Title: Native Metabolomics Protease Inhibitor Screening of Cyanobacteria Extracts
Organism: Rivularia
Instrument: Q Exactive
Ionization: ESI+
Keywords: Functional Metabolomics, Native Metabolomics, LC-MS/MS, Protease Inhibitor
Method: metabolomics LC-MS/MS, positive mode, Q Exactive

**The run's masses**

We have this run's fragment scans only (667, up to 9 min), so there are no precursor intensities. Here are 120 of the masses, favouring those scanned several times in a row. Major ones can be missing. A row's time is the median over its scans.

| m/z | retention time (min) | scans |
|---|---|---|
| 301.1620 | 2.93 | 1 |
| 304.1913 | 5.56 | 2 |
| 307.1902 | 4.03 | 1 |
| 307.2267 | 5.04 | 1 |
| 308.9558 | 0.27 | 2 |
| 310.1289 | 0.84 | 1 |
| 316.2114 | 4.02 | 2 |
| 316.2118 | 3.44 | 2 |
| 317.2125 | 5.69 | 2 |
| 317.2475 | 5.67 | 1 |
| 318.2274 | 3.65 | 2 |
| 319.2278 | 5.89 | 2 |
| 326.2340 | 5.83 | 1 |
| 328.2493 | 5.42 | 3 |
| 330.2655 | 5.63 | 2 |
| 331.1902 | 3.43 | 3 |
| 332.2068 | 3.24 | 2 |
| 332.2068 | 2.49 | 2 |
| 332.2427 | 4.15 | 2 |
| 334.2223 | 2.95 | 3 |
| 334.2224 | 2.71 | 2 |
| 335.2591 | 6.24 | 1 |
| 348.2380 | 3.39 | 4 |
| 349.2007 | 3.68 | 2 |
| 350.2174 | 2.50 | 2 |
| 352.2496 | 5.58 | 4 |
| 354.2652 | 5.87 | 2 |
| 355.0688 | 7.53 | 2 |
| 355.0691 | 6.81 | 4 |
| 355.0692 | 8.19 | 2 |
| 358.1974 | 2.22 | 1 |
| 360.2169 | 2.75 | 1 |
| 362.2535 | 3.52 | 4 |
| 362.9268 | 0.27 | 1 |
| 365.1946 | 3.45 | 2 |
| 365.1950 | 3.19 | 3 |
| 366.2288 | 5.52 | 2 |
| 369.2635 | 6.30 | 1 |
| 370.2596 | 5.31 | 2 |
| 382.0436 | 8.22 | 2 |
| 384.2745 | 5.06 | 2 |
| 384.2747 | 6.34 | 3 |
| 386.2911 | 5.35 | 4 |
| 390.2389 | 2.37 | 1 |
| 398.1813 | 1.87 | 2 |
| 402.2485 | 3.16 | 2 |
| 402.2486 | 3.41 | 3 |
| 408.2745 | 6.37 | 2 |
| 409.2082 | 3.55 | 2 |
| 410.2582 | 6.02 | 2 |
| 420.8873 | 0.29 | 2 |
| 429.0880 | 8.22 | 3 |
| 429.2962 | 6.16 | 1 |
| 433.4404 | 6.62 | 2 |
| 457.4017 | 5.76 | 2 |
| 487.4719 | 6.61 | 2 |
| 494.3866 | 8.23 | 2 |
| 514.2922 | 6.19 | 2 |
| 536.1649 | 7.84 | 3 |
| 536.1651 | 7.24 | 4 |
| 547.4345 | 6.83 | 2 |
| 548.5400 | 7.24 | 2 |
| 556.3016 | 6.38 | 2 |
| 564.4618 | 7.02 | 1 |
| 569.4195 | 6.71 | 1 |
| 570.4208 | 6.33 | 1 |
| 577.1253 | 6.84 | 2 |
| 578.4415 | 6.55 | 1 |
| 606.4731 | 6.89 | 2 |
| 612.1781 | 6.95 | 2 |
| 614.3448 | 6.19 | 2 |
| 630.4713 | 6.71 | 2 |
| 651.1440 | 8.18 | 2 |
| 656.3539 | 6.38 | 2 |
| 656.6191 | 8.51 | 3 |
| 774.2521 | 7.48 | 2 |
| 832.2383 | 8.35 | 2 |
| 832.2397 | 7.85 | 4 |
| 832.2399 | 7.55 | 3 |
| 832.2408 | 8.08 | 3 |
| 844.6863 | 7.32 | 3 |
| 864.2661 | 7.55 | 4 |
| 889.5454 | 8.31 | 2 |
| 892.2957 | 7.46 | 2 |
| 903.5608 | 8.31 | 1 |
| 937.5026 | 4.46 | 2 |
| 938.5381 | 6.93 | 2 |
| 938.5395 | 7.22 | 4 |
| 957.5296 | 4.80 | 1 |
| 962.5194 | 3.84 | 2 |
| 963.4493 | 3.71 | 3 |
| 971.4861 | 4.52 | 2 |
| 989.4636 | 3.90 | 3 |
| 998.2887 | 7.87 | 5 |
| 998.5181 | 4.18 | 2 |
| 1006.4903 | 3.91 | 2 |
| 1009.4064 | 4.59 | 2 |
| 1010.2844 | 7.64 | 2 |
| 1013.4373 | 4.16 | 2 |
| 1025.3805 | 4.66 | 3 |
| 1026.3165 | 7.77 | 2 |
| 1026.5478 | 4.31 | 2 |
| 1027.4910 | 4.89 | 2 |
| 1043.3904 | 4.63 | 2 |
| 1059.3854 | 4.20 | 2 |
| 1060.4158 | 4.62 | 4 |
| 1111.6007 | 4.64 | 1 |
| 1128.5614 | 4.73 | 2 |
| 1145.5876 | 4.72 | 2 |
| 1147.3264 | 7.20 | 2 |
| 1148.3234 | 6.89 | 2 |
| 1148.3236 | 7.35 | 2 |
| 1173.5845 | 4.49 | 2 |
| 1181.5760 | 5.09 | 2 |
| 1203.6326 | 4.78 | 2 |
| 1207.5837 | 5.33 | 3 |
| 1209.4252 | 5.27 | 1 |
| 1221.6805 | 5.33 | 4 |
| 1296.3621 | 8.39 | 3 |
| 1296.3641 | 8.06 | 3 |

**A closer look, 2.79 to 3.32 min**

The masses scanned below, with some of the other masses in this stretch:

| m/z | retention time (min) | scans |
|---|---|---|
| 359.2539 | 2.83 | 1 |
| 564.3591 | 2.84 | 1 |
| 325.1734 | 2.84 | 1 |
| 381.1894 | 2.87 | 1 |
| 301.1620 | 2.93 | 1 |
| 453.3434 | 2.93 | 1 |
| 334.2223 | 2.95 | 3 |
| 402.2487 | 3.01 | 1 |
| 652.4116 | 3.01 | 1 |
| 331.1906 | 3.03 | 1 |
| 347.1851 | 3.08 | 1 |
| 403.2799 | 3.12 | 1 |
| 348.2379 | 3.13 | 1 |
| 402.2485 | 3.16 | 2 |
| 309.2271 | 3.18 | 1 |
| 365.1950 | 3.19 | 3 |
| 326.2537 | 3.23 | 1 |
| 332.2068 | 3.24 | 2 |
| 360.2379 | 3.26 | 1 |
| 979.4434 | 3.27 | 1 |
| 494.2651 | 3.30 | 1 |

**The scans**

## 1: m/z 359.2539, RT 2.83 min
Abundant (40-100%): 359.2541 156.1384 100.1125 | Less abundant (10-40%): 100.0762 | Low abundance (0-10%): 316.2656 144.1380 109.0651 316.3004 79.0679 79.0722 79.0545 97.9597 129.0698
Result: Ranked ion formulas (unconfirmed): C18H35N2O5+ 0.86. Top candidate: [M+H]+ of C18H34N2O5. Under C18H35N2O5+: fragment formulas: 156.1384 C9H18NO+, 144.1380 C8H18NO+, 109.0651 C7H9O+, 100.1125 C6H14N+, 100.0762 C5H10NO+. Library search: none.

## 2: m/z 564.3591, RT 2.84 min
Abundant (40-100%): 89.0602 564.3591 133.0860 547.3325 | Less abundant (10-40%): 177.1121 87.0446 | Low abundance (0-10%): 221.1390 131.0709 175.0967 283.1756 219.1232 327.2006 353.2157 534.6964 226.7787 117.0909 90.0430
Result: Level 2: dodecaethylene glycol | C24H50O13 | [M+NH4]+ | O(CCOCCO)CCOCCOCCOCCOCCOCCOCCOCCOCCOCCO.
Fragment ions:
564.3591: precursor
547.3325: C24H51O13+
221.1390: C10H21O5+ (*CCOCCOCCOCCOCCO)
177.1121: C8H17O4+ (*CCOCCOCCOCCO)
175.0967: C8H15O4+
133.0860: C6H13O3+ (*CCOCCOCCO)
131.0709: C6H11O3+
117.0909: C6H13O2+
89.0602: C4H9O2+ (*CCOCCO)
87.0446: C4H7O2+

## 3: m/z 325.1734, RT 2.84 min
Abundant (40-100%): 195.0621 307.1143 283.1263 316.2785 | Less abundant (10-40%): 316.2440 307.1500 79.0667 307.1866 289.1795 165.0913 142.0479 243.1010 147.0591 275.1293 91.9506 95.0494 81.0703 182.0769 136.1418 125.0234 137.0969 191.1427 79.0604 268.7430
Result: Losses from the precursor: C3H6 to 283.1263. Small ions: 137.0969 C9H13O+, 125.0234 C6H5O3+, 95.0494 C6H7O+, 81.0703 C6H9+. No confident formula. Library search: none.

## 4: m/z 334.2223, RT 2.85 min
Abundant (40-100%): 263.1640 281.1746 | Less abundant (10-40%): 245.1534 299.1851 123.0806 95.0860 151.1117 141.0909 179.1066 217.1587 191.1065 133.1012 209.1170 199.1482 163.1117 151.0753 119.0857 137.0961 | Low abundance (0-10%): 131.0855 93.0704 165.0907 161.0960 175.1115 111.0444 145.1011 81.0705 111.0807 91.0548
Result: Ion C16H32NO6+, likely [M+NH4]+ of C16H28O6; structure open.
Fragment ions:
299.1851: C16H27O5+
281.1746: C16H25O4+
263.1640: C16H23O3+
245.1534: C16H21O2+
217.1587: C15H21O+
199.1482: C15H19+
179.1066: C11H15O2+
175.1115: C12H15O+
165.0907: C10H13O2+
163.1117: C11H15O+
161.0960: C11H13O+
151.1117: C10H15O+
151.0753: C9H11O2+
145.1011: C11H13+
141.0909: C8H13O2+
137.0961: C9H13O+
133.1012: C10H13+
131.0855: C10H11+
123.0806: C8H11O+
119.0857: C9H11+
111.0807: C7H11O+
111.0444: C6H7O2+
95.0860: C7H11+
93.0704: C7H9+
91.0548: C7H7+
81.0705: C6H9+

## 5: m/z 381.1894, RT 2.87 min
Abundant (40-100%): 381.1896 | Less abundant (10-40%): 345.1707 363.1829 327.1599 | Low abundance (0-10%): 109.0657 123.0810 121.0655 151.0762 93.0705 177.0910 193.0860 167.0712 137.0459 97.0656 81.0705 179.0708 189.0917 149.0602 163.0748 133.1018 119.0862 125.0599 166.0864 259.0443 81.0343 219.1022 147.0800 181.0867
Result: Small ions: 137.0459 C5H5N4O+, 133.1018 C10H13+, 125.0599 C7H9O2+, 123.0810 C8H11O+, 121.0655 C8H9O+, 119.0862 C9H11+, 93.0705 C7H9+, 81.0705 C6H9+. No confident formula. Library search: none.

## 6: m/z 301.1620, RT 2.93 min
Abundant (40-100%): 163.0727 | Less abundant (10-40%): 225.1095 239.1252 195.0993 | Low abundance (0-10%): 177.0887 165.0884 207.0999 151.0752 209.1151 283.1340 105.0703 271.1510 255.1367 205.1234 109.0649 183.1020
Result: Ion C11H21N6O4+, likely [M+H]+ of C11H20N6O4; structure open.
Possible structures (probability):
COCNc1nc(N(CO)COC)nc(N(CO)COC)n1 as [M+H-H2O]+ (18%)
COCNc1nc(NC(C)=O)nc(N(COC)COC)n1 as [M+H]+ (7%)
COCN(CO)c1nc(NCO)nc(N(COC)COC)n1 as [M+H-H2O]+ (6%)
COCNc1nc(N(C)COC)nc(N(C=O)COC)n1 as [M+H]+ (4%)
something else (65%)
Fragment ions:
239.1252: C9H15N6O2+
225.1095: C8H13N6O2+
207.0999: C8H11N6O+
195.0993: C7H11N6O+
165.0884: C6H9N6+
163.0727: C6H7N6+

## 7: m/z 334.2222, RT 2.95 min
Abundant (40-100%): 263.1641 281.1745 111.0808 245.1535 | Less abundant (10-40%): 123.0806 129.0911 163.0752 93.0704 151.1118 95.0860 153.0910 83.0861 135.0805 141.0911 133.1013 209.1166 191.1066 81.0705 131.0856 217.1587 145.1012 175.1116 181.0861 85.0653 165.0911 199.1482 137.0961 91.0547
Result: Ion C16H32NO6+, likely [M+NH4]+ of C16H28O6; structure open.
Fragment ions:
281.1745: C16H25O4+
263.1641: C16H23O3+
245.1535: C16H21O2+
217.1587: C15H21O+
199.1482: C15H19+
181.0861: C10H13O3+
175.1116: C12H15O+
165.0911: C10H13O2+
163.0752: C10H11O2+
153.0910: C9H13O2+
151.1118: C10H15O+
145.1012: C11H13+
141.0911: C8H13O2+
137.0961: C9H13O+
135.0805: C9H11O+
133.1013: C10H13+
131.0856: C10H11+
129.0911: C7H13O2+
123.0806: C8H11O+
111.0808: C7H11O+
95.0860: C7H11+
93.0704: C7H9+
91.0547: C7H7+
85.0653: C5H9O+
83.0861: C6H11+
81.0705: C6H9+

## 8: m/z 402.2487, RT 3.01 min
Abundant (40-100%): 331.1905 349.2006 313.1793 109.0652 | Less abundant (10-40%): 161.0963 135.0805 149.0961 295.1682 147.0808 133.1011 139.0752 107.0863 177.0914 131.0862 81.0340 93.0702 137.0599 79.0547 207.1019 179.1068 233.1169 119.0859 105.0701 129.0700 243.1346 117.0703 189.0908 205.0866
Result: Ion C20H36NO7+, likely [M+NH4]+ of C20H32O7; structure open.
Fragment ions:
349.2006: C20H29O5+
331.1905: C20H27O4+
313.1793: C20H25O3+
207.1019: C12H15O3+
205.0866: C12H13O3+
189.0908: C12H13O2+
179.1068: C11H15O2+
177.0914: C11H13O2+
161.0963: C11H13O+
149.0961: C10H13O+
147.0808: C10H11O+
139.0752: C8H11O2+
137.0599: C8H9O2+
135.0805: C9H11O+
133.1011: C10H13+
131.0862: C10H11+
129.0700: C10H9+
119.0859: C9H11+
117.0703: C9H9+
109.0652: C7H9O+
107.0863: C8H11+
105.0701: C8H9+
93.0702: C7H9+
81.0340: C5H5O+
79.0547: C6H7+

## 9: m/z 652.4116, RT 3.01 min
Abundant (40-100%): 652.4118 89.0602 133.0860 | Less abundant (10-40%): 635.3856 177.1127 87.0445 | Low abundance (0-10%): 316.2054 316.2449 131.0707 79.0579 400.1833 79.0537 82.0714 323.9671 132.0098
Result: Level 3: C28H58O15 | [M+NH4]+ | HO-PEG14-OH or isomer | C(COCCOCCOCCOCCOCCOCCOCCOCCOCCO)OCCOCCOCCOCCO.
Fragment ions:
652.4118: precursor
635.3856: C28H59O15+
177.1127: C8H17O4+
133.0860: C6H13O3+
131.0707: C6H11O3+
89.0602: C4H9O2+
87.0445: C4H7O2+

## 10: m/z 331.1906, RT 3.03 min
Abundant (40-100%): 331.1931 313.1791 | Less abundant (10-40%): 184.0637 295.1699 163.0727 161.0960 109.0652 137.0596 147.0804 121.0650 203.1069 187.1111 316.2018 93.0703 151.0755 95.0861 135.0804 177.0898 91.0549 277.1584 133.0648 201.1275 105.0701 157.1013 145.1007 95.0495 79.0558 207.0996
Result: Losses from the precursor: H2O to 313.1791, 2 H2O to 295.1699, 3 H2O to 277.1584. Small ions: 157.1013 C12H13+, 145.1007 C11H13+, 135.0804 C9H11O+, 121.0650 C8H9O+, 109.0652 C7H9O+, 105.0701 C8H9+, 95.0861 C7H11+, 95.0495 C6H7O+, 93.0703 C7H9+, 91.0549 C7H7+. Commonly read as 91.0549 (benzyl or tropylium), though other structures fit. No confident formula. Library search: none.

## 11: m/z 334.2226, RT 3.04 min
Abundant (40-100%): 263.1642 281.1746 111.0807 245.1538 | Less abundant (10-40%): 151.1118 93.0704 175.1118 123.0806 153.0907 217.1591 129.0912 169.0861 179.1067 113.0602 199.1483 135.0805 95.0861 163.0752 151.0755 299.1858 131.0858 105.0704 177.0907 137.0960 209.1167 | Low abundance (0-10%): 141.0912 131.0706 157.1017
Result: Ion C16H32NO6+, likely [M+NH4]+ of C16H28O6; structure open.
Fragment ions:
299.1858: C16H27O5+
281.1746: C16H25O4+
263.1642: C16H23O3+
245.1538: C16H21O2+
217.1591: C15H21O+
199.1483: C15H19+
179.1067: C11H15O2+
177.0907: C11H13O2+
175.1118: C12H15O+
169.0861: C9H13O3+
163.0752: C10H11O2+
157.1017: C12H13+
153.0907: C9H13O2+
151.1118: C10H15O+
151.0755: C9H11O2+
141.0912: C8H13O2+
137.0960: C9H13O+
135.0805: C9H11O+
131.0858: C10H11+
131.0706: C6H11O3+
129.0912: C7H13O2+
123.0806: C8H11O+
113.0602: C6H9O2+
111.0807: C7H11O+
105.0704: C8H9+
95.0861: C7H11+
93.0704: C7H9+

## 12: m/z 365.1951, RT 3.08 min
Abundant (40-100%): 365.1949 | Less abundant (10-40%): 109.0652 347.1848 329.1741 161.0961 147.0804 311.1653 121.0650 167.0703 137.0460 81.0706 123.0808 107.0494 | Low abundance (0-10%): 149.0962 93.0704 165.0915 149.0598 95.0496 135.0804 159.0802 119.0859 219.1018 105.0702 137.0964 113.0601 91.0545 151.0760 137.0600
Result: Ion C20H29O6+, likely [M+H]+ of C20H28O6; structure open.
Fragment ions:
365.1949: precursor
347.1848: C20H27O5+
329.1741: C20H25O4+
311.1653: C20H23O3+
219.1018: C13H15O3+
167.0703: C9H11O3+
165.0915: C10H13O2+
161.0961: C11H13O+
159.0802: C11H11O+
151.0760: C9H11O2+
149.0962: C10H13O+
149.0598: C9H9O2+
147.0804: C10H11O+
137.0964: C9H13O+
137.0600: C8H9O2+
135.0804: C9H11O+
123.0808: C8H11O+
121.0650: C8H9O+
119.0859: C9H11+
113.0601: C6H9O2+
109.0652: C7H9O+
107.0494: C7H7O+
105.0702: C8H9+
95.0496: C6H7O+
93.0704: C7H9+
91.0545: C7H7+
81.0706: C6H9+

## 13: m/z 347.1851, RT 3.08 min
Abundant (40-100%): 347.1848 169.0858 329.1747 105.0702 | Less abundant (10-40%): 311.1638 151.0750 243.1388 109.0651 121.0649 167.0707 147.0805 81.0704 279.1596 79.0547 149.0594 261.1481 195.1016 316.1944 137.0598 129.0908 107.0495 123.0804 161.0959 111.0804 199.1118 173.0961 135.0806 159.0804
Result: Composition C20H27O5+; not identified further.
Fragment ions:
347.1848: precursor
329.1747: C20H25O4+
311.1638: C20H23O3+
279.1596: C16H23O4+
261.1481: C16H21O3+
243.1388: C16H19O2+
199.1118: C14H15O+
195.1016: C11H15O3+
173.0961: C12H13O+
169.0858: C9H13O3+
167.0707: C9H11O3+
161.0959: C11H13O+
159.0804: C11H11O+
151.0750: C9H11O2+
149.0594: C9H9O2+
147.0805: C10H11O+
137.0598: C8H9O2+
135.0806: C9H11O+
129.0908: C7H13O2+
123.0804: C8H11O+
121.0649: C8H9O+
111.0804: C7H11O+
109.0651: C7H9O+
107.0495: C7H7O+
105.0702: C8H9+
81.0704: C6H9+
79.0547: C6H7+

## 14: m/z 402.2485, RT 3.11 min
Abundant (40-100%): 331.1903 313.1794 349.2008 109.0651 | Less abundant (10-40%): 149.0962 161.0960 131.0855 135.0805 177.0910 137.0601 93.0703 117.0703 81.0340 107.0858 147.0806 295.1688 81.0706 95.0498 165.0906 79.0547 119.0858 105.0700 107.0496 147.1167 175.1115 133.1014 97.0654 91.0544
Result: Ion C20H36NO7+, likely [M+NH4]+ of C20H32O7; structure open.
Fragment ions:
349.2008: C20H29O5+
331.1903: C20H27O4+
313.1794: C20H25O3+
177.0910: C11H13O2+
175.1115: C12H15O+
165.0906: C10H13O2+
161.0960: C11H13O+
149.0962: C10H13O+
147.1167: C11H15+
147.0806: C10H11O+
137.0601: C8H9O2+
135.0805: C9H11O+
133.1014: C10H13+
131.0855: C10H11+
119.0858: C9H11+
117.0703: C9H9+
109.0651: C7H9O+
107.0858: C8H11+
107.0496: C7H7O+
105.0700: C8H9+
97.0654: C6H9O+
95.0498: C6H7O+
93.0703: C7H9+
91.0544: C7H7+
81.0706: C6H9+
81.0340: C5H5O+
79.0547: C6H7+

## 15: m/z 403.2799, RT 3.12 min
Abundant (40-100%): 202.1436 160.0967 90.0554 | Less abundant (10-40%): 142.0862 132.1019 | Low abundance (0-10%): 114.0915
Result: Composition C20H39N2O6+; not identified further. Class: Carboxylic acids and derivatives.
Fragment ions:
202.1436: C10H20NO3+
160.0967: C7H14NO3+
142.0862: C7H12NO2+
132.1019: C6H14NO2+
114.0915: C6H12NO+
90.0554: C3H8NO2+

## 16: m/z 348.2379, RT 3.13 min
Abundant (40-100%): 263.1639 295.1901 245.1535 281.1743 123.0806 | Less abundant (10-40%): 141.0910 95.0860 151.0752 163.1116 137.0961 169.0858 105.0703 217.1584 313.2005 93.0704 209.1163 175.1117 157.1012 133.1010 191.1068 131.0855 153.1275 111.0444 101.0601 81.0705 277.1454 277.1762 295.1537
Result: Ion C17H34NO6+, likely [M+NH4]+ of C17H30O6; structure open.
Fragment ions:
313.2005: C17H29O5+
295.1901: C17H27O4+
281.1743: C16H25O4+
263.1639: C16H23O3+
245.1535: C16H21O2+
217.1584: C15H21O+
191.1068: C12H15O2+
175.1117: C12H15O+
169.0858: C9H13O3+
163.1116: C11H15O+
157.1012: C12H13+
153.1275: C10H17O+
151.0752: C9H11O2+
141.0910: C8H13O2+
137.0961: C9H13O+
133.1010: C10H13+
131.0855: C10H11+
123.0806: C8H11O+
111.0444: C6H7O2+
105.0703: C8H9+
101.0601: C5H9O2+
95.0860: C7H11+
93.0704: C7H9+
81.0705: C6H9+

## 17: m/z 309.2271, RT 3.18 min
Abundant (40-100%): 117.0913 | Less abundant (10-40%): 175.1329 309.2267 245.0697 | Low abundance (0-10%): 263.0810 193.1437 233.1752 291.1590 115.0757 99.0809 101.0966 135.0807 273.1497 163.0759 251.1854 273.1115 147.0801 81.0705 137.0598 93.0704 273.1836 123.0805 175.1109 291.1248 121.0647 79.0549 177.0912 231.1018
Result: Ion C15H33O6+, likely [M+H]+ of C15H32O6; structure open. Class: Organooxygen compounds.
Possible structures for C15H32O6 [M+H]+ (probability):
OCCCOCCCOCCCOCCCOCCCO (9%)
PPG (5), CC(O)COC(C)COC(C)COC(C)COC(C)CO (6%)
something else (85%)
Fragment ions:
309.2267: precursor
233.1752: C12H25O4+
193.1437: C9H21O4+
175.1329: C9H19O3+
117.0913: C6H13O2+
115.0757: C6H11O2+

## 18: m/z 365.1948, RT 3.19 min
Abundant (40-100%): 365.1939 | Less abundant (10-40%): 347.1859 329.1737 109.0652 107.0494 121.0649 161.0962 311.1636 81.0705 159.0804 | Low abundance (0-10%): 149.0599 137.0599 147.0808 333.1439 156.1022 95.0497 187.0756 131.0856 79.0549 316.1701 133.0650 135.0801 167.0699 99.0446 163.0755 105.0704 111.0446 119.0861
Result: Losses from the precursor: 2 H2O to 329.1737, 3 H2O to 311.1636. Small ions: 156.1022 C8H14NO2+, 131.0856 C10H11+, 121.0649 C8H9O+, 119.0861 C9H11+, 111.0446 C6H7O2+, 109.0652 C7H9O+, 107.0494 C7H7O+, 105.0704 C8H9+, 99.0446 C5H7O2+, 95.0497 C6H7O+, 81.0705 C6H9+, 79.0549 C6H7+. No confident formula. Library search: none.

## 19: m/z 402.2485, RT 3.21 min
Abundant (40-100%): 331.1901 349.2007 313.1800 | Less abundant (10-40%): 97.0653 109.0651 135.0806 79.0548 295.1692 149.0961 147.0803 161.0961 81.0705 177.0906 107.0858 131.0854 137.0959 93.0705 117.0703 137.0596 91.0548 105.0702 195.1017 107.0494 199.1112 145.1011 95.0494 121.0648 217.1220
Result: Ion C20H36NO7+, likely [M+NH4]+ of C20H32O7; structure open.
Fragment ions:
349.2007: C20H29O5+
331.1901: C20H27O4+
313.1800: C20H25O3+
217.1220: C14H17O2+
199.1112: C14H15O+
195.1017: C11H15O3+
177.0906: C11H13O2+
161.0961: C11H13O+
149.0961: C10H13O+
147.0803: C10H11O+
145.1011: C11H13+
137.0959: C9H13O+
137.0596: C8H9O2+
135.0806: C9H11O+
131.0854: C10H11+
121.0648: C8H9O+
117.0703: C9H9+
109.0651: C7H9O+
107.0858: C8H11+
107.0494: C7H7O+
105.0702: C8H9+
97.0653: C6H9O+
95.0494: C6H7O+
93.0705: C7H9+
91.0548: C7H7+
81.0705: C6H9+
79.0548: C6H7+

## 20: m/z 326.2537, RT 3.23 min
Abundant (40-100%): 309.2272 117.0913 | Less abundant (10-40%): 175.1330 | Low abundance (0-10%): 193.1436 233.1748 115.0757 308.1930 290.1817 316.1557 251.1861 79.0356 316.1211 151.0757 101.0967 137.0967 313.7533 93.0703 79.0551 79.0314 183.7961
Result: Comes out with scan 17, and together they fit one molecule, C15H32O6, as [M+H]+ there and [M+NH4]+ here. [M+NH4]+ of C15H32O6; a weak lead is PPG (5), CC(O)COC(C)COC(C)COC(C)COC(C)CO or something close to it.
Possible structures for C15H32O6 [M+NH4]+ (probability):
PPG (5), CC(O)COC(C)COC(C)COC(C)COC(C)CO (33%)
OCCCOCCCOCCCOCCCOCCCO (22%)
CC(O)COCC(C)OCC(C)OCC(C)OCC(C)O (in silico) (6%)
CC(O)COC(C)COCC(C)OCC(C)OCC(C)O (4%)
CC(O)COCC(C)OC(C)COCC(C)OC(C)CO (3%)
something else (32%)
Fragment ions:
309.2272: C15H33O6+
233.1748: C12H25O4+
193.1436: C9H21O4+
175.1330: C9H19O3+
117.0913: C6H13O2+
115.0757: C6H11O2+

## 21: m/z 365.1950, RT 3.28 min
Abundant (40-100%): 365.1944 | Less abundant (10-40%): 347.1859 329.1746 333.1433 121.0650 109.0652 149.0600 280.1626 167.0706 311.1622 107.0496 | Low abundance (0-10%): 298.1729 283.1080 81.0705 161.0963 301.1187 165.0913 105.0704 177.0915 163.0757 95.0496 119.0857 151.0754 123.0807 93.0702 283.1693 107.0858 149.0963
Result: Best ion formula, uncertain: C20H29O6+.
Fragment ions:
365.1944: precursor
347.1859: C20H27O5+
329.1746: C20H25O4+
283.1693: C19H23O2+
177.0915: C11H13O2+
167.0706: C9H11O3+
165.0913: C10H13O2+
163.0757: C10H11O2+
161.0963: C11H13O+
151.0754: C9H11O2+
149.0963: C10H13O+
149.0600: C9H9O2+
123.0807: C8H11O+
121.0650: C8H9O+
119.0857: C9H11+
109.0652: C7H9O+
107.0858: C8H11+
107.0496: C7H7O+
105.0704: C8H9+
95.0496: C6H7O+
93.0702: C7H9+
81.0705: C6H9+

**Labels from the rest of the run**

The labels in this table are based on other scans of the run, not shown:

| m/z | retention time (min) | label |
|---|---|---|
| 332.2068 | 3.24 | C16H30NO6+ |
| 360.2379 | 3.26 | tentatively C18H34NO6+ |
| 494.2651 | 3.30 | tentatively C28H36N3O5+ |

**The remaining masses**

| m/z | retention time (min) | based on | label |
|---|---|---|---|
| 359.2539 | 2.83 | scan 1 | unassigned |
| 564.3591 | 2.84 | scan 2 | putatively dodecaethylene glycol, C24H50O13 [M+NH4]+, usually a lab contaminant |
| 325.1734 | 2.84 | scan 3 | unassigned |
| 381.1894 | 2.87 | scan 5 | unassigned |
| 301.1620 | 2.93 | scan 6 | probably C11H20N6O4 [M+H]+ |
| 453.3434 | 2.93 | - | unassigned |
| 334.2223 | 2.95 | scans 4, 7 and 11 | probably C16H28O6 [M+NH4]+ |
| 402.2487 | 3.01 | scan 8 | probably C20H32O7 [M+NH4]+ |
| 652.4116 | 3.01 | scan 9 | tentatively HO-PEG14-OH or an isomer, C28H58O15 [M+NH4]+, usually a lab contaminant |
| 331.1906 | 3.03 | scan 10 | unassigned |
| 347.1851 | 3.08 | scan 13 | C20H27O5+ |
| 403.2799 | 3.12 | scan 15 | C20H39N2O6+ |
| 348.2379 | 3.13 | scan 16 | probably C17H30O6 [M+NH4]+ |
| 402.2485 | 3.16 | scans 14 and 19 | probably C20H32O7 [M+NH4]+ |
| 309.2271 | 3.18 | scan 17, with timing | probably [M+H]+ of the molecule that gives 326.2537 (tentatively PPG (5) or an isomer), usually a lab contaminant |
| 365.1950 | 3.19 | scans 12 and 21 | probably C20H28O6 [M+H]+ |
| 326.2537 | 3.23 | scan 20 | tentatively PPG (5) or an isomer, C15H32O6 [M+NH4]+, usually a lab contaminant |
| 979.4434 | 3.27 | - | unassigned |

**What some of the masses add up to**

- At 3.23 min, 2 masses probably come from one molecule, tentatively PPG (5) or an isomer (C15H32O6), usually a lab contaminant: 326.2537 [M+NH4]+ and 309.2271 [M+H]+.